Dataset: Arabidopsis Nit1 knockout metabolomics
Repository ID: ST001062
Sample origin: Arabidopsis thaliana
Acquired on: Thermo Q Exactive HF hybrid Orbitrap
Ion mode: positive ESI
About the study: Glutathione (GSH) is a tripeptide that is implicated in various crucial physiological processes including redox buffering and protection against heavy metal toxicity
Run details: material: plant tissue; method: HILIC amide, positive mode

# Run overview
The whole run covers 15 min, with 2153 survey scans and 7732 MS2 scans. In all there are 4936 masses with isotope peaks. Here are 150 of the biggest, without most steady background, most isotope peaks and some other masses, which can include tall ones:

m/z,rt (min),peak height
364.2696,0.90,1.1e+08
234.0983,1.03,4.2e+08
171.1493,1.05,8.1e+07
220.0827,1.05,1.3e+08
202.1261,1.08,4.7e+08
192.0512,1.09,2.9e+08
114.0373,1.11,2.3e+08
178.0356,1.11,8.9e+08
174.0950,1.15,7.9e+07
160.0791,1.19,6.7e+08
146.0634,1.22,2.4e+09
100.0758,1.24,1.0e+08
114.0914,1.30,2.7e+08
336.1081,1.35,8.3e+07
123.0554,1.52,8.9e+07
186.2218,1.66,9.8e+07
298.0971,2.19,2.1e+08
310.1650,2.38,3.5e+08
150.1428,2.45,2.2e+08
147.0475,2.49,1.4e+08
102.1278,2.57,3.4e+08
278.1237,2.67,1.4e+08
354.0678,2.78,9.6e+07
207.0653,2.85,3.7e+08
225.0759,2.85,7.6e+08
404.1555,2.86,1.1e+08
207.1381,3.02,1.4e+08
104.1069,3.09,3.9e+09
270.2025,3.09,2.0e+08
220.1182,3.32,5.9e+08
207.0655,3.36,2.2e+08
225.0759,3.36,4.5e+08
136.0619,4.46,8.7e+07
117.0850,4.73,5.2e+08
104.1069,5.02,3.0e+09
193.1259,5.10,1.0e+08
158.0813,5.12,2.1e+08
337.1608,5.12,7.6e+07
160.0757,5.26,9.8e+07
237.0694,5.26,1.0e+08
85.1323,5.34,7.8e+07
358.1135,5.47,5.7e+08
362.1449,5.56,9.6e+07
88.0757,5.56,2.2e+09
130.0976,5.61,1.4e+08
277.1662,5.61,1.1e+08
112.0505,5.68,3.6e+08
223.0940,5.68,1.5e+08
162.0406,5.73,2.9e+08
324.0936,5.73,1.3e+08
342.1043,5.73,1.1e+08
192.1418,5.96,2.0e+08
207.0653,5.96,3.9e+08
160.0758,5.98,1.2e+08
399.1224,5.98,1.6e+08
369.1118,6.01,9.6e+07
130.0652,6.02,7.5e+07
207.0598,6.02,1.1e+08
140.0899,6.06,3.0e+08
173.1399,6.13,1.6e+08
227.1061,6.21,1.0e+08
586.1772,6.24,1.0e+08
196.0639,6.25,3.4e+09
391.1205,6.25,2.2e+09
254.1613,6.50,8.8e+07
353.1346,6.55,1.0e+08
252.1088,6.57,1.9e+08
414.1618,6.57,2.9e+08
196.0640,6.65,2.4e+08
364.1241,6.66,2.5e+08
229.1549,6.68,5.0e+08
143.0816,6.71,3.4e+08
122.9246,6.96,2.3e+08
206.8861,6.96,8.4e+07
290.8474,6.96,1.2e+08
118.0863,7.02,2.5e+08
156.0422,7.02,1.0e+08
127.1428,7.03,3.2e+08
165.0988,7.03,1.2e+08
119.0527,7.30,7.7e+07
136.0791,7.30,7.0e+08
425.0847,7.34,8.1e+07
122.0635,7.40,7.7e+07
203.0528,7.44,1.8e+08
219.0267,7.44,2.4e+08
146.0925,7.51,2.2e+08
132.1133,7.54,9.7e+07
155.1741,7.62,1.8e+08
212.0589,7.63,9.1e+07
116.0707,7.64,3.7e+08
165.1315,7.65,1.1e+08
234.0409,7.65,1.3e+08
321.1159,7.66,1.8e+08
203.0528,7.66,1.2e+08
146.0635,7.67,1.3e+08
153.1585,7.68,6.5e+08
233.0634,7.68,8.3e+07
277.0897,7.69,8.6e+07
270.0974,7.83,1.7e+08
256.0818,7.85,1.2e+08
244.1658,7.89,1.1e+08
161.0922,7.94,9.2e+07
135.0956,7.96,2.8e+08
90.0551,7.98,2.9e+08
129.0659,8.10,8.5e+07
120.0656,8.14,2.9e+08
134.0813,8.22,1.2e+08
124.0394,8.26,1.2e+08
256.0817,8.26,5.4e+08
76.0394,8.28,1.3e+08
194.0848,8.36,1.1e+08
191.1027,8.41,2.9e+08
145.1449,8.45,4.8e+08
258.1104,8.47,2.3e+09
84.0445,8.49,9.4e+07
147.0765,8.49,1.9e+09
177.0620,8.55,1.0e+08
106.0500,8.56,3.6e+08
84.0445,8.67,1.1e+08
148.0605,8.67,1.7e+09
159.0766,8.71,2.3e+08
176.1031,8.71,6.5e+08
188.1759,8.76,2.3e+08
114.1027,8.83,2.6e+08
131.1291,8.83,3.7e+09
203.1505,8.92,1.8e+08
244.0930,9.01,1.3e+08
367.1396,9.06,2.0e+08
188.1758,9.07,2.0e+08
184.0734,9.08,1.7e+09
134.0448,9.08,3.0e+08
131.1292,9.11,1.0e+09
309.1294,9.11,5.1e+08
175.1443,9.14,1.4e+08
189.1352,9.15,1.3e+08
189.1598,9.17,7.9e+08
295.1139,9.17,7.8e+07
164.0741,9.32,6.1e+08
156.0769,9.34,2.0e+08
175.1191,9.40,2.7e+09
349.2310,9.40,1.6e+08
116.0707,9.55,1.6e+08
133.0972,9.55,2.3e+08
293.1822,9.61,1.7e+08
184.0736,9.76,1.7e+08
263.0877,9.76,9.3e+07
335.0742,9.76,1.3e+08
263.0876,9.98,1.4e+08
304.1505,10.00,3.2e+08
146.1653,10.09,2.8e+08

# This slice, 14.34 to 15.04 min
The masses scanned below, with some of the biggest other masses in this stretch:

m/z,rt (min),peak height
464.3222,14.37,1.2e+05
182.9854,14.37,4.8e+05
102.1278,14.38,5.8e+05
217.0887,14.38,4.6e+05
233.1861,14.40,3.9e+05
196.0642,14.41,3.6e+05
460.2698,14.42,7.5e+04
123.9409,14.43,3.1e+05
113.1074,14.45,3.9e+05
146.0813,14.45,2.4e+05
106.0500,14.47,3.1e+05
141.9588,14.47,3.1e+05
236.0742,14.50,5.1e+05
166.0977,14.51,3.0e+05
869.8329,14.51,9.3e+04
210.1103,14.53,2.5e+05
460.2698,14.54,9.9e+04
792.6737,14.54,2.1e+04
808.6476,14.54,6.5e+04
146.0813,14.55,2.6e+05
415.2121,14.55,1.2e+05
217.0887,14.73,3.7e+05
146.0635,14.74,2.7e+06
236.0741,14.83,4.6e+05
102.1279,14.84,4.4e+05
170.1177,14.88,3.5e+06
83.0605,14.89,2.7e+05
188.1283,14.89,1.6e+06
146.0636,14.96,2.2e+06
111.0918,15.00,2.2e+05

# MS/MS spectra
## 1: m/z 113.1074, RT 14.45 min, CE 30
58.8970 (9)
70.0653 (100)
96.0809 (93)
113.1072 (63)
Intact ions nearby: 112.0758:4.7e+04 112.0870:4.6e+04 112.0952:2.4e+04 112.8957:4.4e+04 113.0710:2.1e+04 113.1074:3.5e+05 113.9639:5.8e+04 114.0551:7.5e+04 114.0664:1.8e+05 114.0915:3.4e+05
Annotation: C6H13N2+; most likely C6H12N2 as [M+H]+. No structure assigned. Confidence 0.82.
Structure candidates for C6H12N2 [M+H]+, most likely first:
0.12 2,4,5-trimethyl-2,3-dihydro-1H-imidazole, CC1=C(C)NC(C)N1
0.05 5,6-dimethyl-1,2,3,6-tetrahydropyrazine, CC1=NCCNC1C
0.04 2,4-dimethyl-1,2,3,4-tetrahydropyrimidine, CC1C=CNC(C)N1
0.79 not listed
Assigned peaks:
70.0653 C4H8N+
96.0809 C6H10N+
113.1072 C6H13N2+ precursor

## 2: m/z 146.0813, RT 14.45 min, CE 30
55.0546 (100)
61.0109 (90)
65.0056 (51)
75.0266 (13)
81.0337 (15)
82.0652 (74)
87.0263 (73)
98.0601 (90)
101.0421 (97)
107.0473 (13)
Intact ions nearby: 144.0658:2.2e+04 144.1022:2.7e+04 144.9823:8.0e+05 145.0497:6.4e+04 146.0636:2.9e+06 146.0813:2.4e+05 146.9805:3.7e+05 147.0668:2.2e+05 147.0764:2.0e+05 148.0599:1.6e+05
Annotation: Tentatively N-Isobutyrylglycine, CC(C)C(=O)NCC(=O)O or a related isomer (C6H11NO3, [M+H]+). The spectrum may be mixed.

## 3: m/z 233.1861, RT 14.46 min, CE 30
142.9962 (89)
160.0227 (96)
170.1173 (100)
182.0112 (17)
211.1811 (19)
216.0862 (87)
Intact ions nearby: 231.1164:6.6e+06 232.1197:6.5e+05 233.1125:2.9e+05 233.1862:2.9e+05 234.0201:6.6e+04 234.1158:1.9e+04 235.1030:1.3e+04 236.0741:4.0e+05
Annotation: Tentative composition C11H25N2O3+. Some main peaks are unassigned, so the spectrum may be mixed.

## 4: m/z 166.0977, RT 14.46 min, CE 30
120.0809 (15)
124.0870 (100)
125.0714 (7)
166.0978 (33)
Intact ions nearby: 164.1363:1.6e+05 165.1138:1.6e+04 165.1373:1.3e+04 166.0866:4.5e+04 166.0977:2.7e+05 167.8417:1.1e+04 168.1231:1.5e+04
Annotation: C8H12N3O+; most likely C8H11N3O as [M+H]+. No structure assigned. Confidence 0.86.
Assigned peaks:
124.0870 C6H10N3+
125.0714 C6H9N2O+
166.0978 C8H12N3O+ precursor

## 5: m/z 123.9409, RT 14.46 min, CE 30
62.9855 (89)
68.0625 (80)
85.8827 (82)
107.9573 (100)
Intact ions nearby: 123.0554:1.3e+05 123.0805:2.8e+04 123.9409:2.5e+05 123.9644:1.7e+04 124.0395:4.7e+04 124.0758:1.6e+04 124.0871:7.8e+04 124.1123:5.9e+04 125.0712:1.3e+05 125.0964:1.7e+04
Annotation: Likely inorganic or metal-containing ion. Confidence 0.65.

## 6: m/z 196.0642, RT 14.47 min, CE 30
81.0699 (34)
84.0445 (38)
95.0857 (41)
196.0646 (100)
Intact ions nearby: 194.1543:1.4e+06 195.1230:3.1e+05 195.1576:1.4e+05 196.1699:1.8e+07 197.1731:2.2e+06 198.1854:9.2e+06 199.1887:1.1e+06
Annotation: Tentative composition C6H14NO4S+. This scan alone may not settle the call. Confidence 0.87. The spectrum may be mixed.
Assigned peaks:
81.0699 C6H9+
84.0445 C4H6NO+
196.0646 C6H14NO4S+ precursor

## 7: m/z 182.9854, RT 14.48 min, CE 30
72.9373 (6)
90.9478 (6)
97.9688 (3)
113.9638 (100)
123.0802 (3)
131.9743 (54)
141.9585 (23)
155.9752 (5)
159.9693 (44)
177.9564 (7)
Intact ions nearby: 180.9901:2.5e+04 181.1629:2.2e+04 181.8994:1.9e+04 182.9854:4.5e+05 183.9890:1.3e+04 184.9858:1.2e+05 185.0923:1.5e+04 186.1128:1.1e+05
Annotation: Likely inorganic or metal-containing ion. Confidence 0.80.

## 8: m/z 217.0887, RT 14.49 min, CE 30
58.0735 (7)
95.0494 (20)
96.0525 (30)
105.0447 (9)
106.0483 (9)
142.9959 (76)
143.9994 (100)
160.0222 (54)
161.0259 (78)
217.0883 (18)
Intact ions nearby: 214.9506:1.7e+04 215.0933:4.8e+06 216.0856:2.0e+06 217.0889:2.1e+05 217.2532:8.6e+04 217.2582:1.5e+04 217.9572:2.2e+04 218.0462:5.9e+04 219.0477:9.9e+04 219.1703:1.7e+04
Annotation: Reads as magnesium adduct ion (MgC4H16N3O4Na+). Confidence 0.55.

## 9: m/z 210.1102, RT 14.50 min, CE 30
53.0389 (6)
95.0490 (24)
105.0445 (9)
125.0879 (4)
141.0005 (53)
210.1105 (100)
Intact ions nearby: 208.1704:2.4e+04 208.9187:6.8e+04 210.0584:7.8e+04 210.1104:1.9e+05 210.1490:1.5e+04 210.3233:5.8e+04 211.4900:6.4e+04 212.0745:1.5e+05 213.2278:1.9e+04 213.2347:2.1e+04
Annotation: The ion is C9H17NNaO3+. Another ion of the same compound would help confirm this.

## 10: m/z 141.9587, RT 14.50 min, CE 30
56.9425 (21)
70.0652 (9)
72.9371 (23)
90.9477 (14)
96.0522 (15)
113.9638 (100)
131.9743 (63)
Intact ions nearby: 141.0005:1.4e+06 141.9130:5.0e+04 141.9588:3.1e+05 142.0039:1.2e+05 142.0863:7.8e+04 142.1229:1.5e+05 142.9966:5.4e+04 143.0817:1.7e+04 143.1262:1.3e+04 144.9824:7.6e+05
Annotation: Likely inorganic or metal-containing ion. Confidence 0.80. The spectrum may be mixed.

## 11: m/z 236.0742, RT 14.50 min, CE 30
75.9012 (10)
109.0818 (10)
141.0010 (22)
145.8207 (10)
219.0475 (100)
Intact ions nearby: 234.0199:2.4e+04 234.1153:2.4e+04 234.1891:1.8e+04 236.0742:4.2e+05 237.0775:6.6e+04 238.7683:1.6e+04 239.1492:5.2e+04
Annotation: Tentative composition C12H14NO2S+. Confidence 0.83.
Assigned peaks:
141.0010 C6H5O2S+
219.0475 C12H11O2S+

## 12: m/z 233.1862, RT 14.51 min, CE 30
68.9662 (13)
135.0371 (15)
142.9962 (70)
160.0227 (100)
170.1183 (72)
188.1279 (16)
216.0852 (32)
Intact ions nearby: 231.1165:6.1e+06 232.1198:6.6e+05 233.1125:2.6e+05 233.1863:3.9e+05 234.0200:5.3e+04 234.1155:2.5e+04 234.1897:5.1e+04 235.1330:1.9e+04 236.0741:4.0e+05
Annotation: Tentative composition C11H25N2O3+. Some main peaks are unassigned, so the spectrum may be mixed.

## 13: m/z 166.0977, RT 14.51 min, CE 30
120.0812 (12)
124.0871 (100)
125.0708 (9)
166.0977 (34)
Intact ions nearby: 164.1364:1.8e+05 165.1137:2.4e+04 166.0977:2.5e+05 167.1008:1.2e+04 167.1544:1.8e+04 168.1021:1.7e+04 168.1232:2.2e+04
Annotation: C8H12N3O+; most likely C8H11N3O as [M+H]+. No structure assigned. Confidence 0.86.
Assigned peaks:
124.0871 C6H10N3+
125.0708 C6H9N2O+
166.0977 C8H12N3O+ precursor

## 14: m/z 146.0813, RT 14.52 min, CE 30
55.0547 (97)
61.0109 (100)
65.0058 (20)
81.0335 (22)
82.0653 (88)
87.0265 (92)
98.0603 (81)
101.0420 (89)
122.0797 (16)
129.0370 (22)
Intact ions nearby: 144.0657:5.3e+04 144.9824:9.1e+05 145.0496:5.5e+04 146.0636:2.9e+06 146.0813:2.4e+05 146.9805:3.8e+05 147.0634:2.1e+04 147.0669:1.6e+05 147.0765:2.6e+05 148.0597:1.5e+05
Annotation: The ion is C6H12NO3+. The spectrum may be mixed.

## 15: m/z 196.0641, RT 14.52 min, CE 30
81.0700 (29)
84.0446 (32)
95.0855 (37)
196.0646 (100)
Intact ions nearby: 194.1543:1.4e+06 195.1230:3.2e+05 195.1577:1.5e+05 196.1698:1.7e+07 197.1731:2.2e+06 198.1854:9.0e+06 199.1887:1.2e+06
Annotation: Tentative composition C6H14NO4S+. This scan alone may not settle the call. Confidence 0.87. The spectrum may be mixed.
Assigned peaks:
81.0700 C6H9+
84.0446 C4H6NO+
196.0646 C6H14NO4S+ precursor

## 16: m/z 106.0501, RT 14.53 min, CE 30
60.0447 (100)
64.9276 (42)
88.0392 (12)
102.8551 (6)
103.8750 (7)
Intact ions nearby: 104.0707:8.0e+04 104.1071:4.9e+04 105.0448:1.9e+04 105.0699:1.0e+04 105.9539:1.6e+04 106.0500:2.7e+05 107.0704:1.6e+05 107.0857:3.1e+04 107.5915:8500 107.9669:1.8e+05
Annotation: Tentatively SERINE, NC(CO)C(=O)O (C3H7NO3, [M+H]+). Confidence 0.61. Class: Carboxylic acids and derivatives.
Structure candidates for C3H7NO3 [M+H]+, most likely first:
0.61 SERINE, NC(CO)C(=O)O
0.39 not listed
Assigned peaks:
60.0447 C2H6NO+
88.0392 C3H6NO2+

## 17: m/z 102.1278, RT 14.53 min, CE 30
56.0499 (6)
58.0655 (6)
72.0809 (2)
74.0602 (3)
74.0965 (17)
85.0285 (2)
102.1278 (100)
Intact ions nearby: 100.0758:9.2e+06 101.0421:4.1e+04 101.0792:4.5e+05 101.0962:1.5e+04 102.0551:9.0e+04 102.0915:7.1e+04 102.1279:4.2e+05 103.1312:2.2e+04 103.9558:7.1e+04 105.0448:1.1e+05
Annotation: Likely Triethylamine, CCN(CC)CC (C6H15N, [M+H]+). Confidence 0.72. Class: Organonitrogen compounds.
Structure candidates for C6H15N [M+H]+, most likely first:
0.72 Triethylamine, CCN(CC)CC
0.28 not listed
Assigned peaks:
58.0655 C3H8N+
72.0809 C4H10N+
74.0965 C4H12N+
102.1278 C6H16N+ precursor

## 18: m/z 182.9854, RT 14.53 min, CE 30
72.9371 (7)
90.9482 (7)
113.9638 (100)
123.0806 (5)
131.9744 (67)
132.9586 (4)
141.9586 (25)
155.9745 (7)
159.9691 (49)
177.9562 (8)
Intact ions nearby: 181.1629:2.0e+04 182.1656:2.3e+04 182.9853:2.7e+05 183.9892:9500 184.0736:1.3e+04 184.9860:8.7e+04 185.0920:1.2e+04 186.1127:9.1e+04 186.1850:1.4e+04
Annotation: Likely inorganic or metal-containing ion. Confidence 0.80.

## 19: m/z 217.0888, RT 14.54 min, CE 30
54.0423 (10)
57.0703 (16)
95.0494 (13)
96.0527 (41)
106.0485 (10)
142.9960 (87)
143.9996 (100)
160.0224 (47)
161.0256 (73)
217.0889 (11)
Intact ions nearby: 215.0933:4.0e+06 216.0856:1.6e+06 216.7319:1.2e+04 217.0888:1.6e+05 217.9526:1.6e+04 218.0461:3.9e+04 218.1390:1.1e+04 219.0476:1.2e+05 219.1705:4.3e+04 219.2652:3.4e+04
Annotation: Reads as magnesium adduct ion (MgC4H16N3O4Na+). Confidence 0.55.

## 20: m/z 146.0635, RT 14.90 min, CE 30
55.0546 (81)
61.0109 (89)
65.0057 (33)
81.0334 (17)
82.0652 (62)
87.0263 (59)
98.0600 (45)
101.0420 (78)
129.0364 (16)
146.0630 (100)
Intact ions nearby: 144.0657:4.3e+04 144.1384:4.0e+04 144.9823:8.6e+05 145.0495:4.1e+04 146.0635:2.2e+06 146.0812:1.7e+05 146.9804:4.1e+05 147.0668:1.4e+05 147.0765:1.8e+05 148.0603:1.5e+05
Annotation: The ion is C6H12NOS+. Confidence 1.00. Class: Sulfoxides.
Assigned peaks:
55.0546 C4H7+
61.0109 C2H5S+
65.0057 CH5OS+
81.0334 C5H5O+
82.0652 C5H8N+
87.0263 C4H7S+
98.0600 C5H8NO+
101.0420 C5H9S+
129.0364 C6H9OS+
146.0630 C6H12NOS+ precursor

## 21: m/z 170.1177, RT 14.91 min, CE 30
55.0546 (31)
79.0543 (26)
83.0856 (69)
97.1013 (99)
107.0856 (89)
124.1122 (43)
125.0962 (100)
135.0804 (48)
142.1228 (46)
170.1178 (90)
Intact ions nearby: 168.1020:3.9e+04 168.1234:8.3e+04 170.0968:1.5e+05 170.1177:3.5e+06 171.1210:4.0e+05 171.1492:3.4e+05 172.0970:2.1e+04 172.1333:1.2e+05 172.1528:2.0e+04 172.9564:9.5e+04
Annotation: The ion is C9H16NO2+. Confidence 1.00.
Assigned peaks:
55.0546 C4H7+
79.0543 C6H7+
83.0856 C6H11+
97.1013 C7H13+
107.0856 C8H11+
124.1122 C8H14N+
125.0962 C8H13O+
135.0804 C9H11O+
142.1228 C8H16NO+
170.1178 C9H16NO2+ precursor

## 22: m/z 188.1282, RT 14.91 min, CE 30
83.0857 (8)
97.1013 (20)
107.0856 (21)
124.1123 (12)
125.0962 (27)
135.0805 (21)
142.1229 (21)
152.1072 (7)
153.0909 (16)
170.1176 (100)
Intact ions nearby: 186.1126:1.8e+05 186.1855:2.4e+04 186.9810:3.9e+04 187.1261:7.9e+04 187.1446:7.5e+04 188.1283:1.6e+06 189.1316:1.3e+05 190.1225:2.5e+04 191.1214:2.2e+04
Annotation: C9H18NO3+; most likely C9H17NO3 as [M+H]+. No structure assigned. Confidence 0.98. Class: Fatty Acyls.
Structure candidates for C9H17NO3 [M+H]+, most likely first:
0.33 9-amino-9-oxononanoic acid, NC(=O)CCCCCCCC(=O)O
0.07 8-amino-7-oxononanoic acid, CC(N)C(=O)CCCCCC(=O)O
0.05 8-amino-2-methyl-8-oxooctanoic acid, CC(CCCCCC(N)=O)C(=O)O
0.55 not listed
Assigned peaks:
83.0857 C6H11+
97.1013 C7H13+
107.0856 C8H11+
124.1123 C8H14N+
125.0962 C8H13O+
135.0805 C9H11O+
142.1229 C8H16NO+
152.1072 C9H14NO+
153.0909 C9H13O2+
170.1176 C9H16NO2+

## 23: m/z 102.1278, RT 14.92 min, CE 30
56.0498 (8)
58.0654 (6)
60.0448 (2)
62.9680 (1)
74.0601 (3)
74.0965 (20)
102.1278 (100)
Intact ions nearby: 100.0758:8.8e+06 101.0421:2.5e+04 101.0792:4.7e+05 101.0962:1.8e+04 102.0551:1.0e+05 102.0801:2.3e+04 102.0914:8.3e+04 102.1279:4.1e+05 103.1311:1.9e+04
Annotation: C6H16N+; most likely C6H15N as [M+H]+. No structure assigned. Confidence 0.96. Class: Organonitrogen compounds.
Structure candidates for C6H15N [M+H]+, most likely first:
0.54 Triethylamine, CCN(CC)CC
0.46 not listed
Assigned peaks:
58.0654 C3H8N+
74.0965 C4H12N+
102.1278 C6H16N+ precursor

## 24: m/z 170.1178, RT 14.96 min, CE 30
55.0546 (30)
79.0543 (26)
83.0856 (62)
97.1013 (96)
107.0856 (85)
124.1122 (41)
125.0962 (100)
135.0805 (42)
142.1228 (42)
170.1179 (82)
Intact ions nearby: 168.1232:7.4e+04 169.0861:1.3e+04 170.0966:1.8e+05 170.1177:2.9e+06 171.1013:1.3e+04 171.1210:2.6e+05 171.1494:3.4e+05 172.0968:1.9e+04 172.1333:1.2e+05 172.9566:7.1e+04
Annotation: The ion is C9H16NO2+. Confidence 1.00.
Assigned peaks:
55.0546 C4H7+
79.0543 C6H7+
83.0856 C6H11+
97.1013 C7H13+
107.0856 C8H11+
124.1122 C8H14N+
125.0962 C8H13O+
135.0805 C9H11O+
142.1228 C8H16NO+
170.1179 C9H16NO2+ precursor

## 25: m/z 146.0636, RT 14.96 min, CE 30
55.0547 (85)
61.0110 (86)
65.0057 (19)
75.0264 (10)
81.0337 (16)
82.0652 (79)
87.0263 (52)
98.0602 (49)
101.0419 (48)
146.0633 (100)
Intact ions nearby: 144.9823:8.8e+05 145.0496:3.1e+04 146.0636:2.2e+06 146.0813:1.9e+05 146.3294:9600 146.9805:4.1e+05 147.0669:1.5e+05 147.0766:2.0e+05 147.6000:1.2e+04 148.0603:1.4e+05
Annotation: The ion is C6H12NOS+. Confidence 1.00. Class: Sulfoxides.
Assigned peaks:
55.0547 C4H7+
61.0110 C2H5S+
65.0057 CH5OS+
75.0264 C3H7S+
81.0337 C5H5O+
82.0652 C5H8N+
87.0263 C4H7S+
98.0602 C5H8NO+
101.0419 C5H9S+
146.0633 C6H12NOS+ precursor

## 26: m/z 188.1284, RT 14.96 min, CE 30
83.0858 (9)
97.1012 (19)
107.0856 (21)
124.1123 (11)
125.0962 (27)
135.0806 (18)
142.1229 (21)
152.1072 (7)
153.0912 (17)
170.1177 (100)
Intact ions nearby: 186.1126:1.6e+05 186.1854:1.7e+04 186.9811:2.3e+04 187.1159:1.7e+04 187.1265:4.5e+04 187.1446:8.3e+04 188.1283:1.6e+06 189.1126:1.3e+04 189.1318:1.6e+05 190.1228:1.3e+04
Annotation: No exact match. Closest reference: Azelaic acid, O=C(O)CCCCCCCC(=O)O ([M+H]+ 189.1121), shifted by -0.9840 (+HN -O). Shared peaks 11, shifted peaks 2. Likely C9H17NO3, observed as [M+H]+. Suggests O replaced by NH (such as acid to amide). The link is tentative.
Assigned peaks:
83.0858 C6H11+
97.1012 C7H13+
107.0856 C8H11+
124.1123 C8H14N+
125.0962 C8H13O+
135.0806 C9H11O+
142.1229 C8H16NO+
152.1072 C9H14NO+
153.0912 C9H13O2+
170.1177 C9H16NO2+

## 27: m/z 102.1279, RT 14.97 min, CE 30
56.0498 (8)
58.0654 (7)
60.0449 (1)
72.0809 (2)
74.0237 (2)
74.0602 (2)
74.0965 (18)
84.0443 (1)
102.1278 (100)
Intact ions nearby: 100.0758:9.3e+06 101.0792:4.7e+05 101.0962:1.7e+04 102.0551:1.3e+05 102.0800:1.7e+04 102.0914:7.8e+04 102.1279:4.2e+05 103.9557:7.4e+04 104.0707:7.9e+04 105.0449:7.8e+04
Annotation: C6H16N+; most likely C6H15N as [M+H]+. No structure assigned. Confidence 0.94.
Structure candidates for C6H15N [M+H]+, most likely first:
0.53 Triethylamine, CCN(CC)CC
0.04 hexylamine, CCCCCCN
0.43 not listed
Assigned peaks:
58.0654 C3H8N+
72.0809 C4H10N+
74.0965 C4H12N+
102.1278 C6H16N+ precursor

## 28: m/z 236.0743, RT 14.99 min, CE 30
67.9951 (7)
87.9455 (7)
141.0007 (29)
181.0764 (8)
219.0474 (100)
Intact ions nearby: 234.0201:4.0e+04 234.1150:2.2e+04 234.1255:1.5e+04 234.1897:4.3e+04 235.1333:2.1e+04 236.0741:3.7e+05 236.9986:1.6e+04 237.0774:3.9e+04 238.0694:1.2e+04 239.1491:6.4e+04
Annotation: The ion is C12H14NO2S+. Confidence 0.92.
Assigned peaks:
141.0007 C6H5O2S+
219.0474 C12H11O2S+

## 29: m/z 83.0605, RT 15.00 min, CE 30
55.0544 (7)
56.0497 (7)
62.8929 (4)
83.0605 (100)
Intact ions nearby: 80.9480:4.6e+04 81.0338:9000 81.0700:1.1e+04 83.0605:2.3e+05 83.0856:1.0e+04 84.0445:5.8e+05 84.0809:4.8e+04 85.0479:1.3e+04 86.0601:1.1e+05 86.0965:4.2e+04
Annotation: C4H7N2+; most likely C4H6N2 as [M+H]+. No structure assigned.

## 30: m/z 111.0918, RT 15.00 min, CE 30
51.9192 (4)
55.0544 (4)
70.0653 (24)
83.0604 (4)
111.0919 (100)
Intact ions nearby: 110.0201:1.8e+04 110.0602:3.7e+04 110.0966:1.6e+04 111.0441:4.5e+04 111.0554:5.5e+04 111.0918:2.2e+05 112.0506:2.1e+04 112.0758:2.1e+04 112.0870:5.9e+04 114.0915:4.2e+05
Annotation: The ion is C6H11N2+. Confidence 0.99.
Assigned peaks:
55.0544 C4H7+
70.0653 C4H8N+
83.0604 C4H7N2+
111.0919 C6H11N2+ precursor

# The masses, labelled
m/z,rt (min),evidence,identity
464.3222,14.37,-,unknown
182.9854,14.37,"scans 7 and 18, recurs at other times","probably an inorganic or metal-containing ion (perhaps background, or a peak's tail)"
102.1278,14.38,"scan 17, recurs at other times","likely Triethylamine, C6H15N [M+H]+, usually a lab contaminant (perhaps background, or a peak's tail)"
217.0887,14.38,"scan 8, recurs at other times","probably a magnesium adduct ion (perhaps background, or a peak's tail)"
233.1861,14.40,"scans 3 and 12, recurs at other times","tentatively C11H25N2O3+ (the spectrum may be mixed) (perhaps background, or a peak's tail)"
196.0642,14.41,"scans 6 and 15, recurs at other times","tentatively C6H14NO4S+ (the spectrum may be mixed) (perhaps background, or a peak's tail)"
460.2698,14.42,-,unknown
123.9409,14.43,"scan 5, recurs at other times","probably an inorganic or metal-containing ion (perhaps background, or a peak's tail)"
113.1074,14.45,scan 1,probably C6H12N2 [M+H]+
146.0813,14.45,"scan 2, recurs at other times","tentatively N-Isobutyrylglycine or an isomer, C6H11NO3 [M+H]+ (the spectrum may be mixed) (perhaps background, or a peak's tail)"
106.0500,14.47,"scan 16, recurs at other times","tentatively SERINE, C3H7NO3 [M+H]+ (perhaps background, or a peak's tail)"
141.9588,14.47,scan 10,probably an inorganic or metal-containing ion
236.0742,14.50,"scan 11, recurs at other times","tentatively C12H14NO2S+ (perhaps background, or a peak's tail)"
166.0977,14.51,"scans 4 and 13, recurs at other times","probably C8H11N3O [M+H]+ (perhaps background, or a peak's tail)"
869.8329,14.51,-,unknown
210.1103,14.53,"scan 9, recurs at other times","probably C9H17NNaO3+ (perhaps background, or a peak's tail)"
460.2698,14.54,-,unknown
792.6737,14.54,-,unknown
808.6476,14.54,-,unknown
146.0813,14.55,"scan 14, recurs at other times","probably C6H12NO3+ (the spectrum may be mixed) (perhaps background, or a peak's tail)"
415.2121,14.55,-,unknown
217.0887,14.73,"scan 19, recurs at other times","probably a magnesium adduct ion (perhaps background, or a peak's tail)"
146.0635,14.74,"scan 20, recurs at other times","C6H12NOS+ (perhaps background, or a peak's tail)"
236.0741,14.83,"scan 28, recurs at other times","C12H14NO2S+ (perhaps background, or a peak's tail)"
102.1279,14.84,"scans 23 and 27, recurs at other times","probably C6H15N [M+H]+ (perhaps background, or a peak's tail)"
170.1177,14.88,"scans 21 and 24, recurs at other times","C9H16NO2+ (perhaps background, or a peak's tail)"
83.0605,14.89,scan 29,probably C4H6N2 [M+H]+
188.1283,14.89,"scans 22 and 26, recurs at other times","probably C9H17NO3 [M+H]+ (perhaps background, or a peak's tail)"
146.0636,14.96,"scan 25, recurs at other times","C6H12NOS+ (perhaps background, or a peak's tail)"
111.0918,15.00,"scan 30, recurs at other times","C6H11N2+ (perhaps background, or a peak's tail)"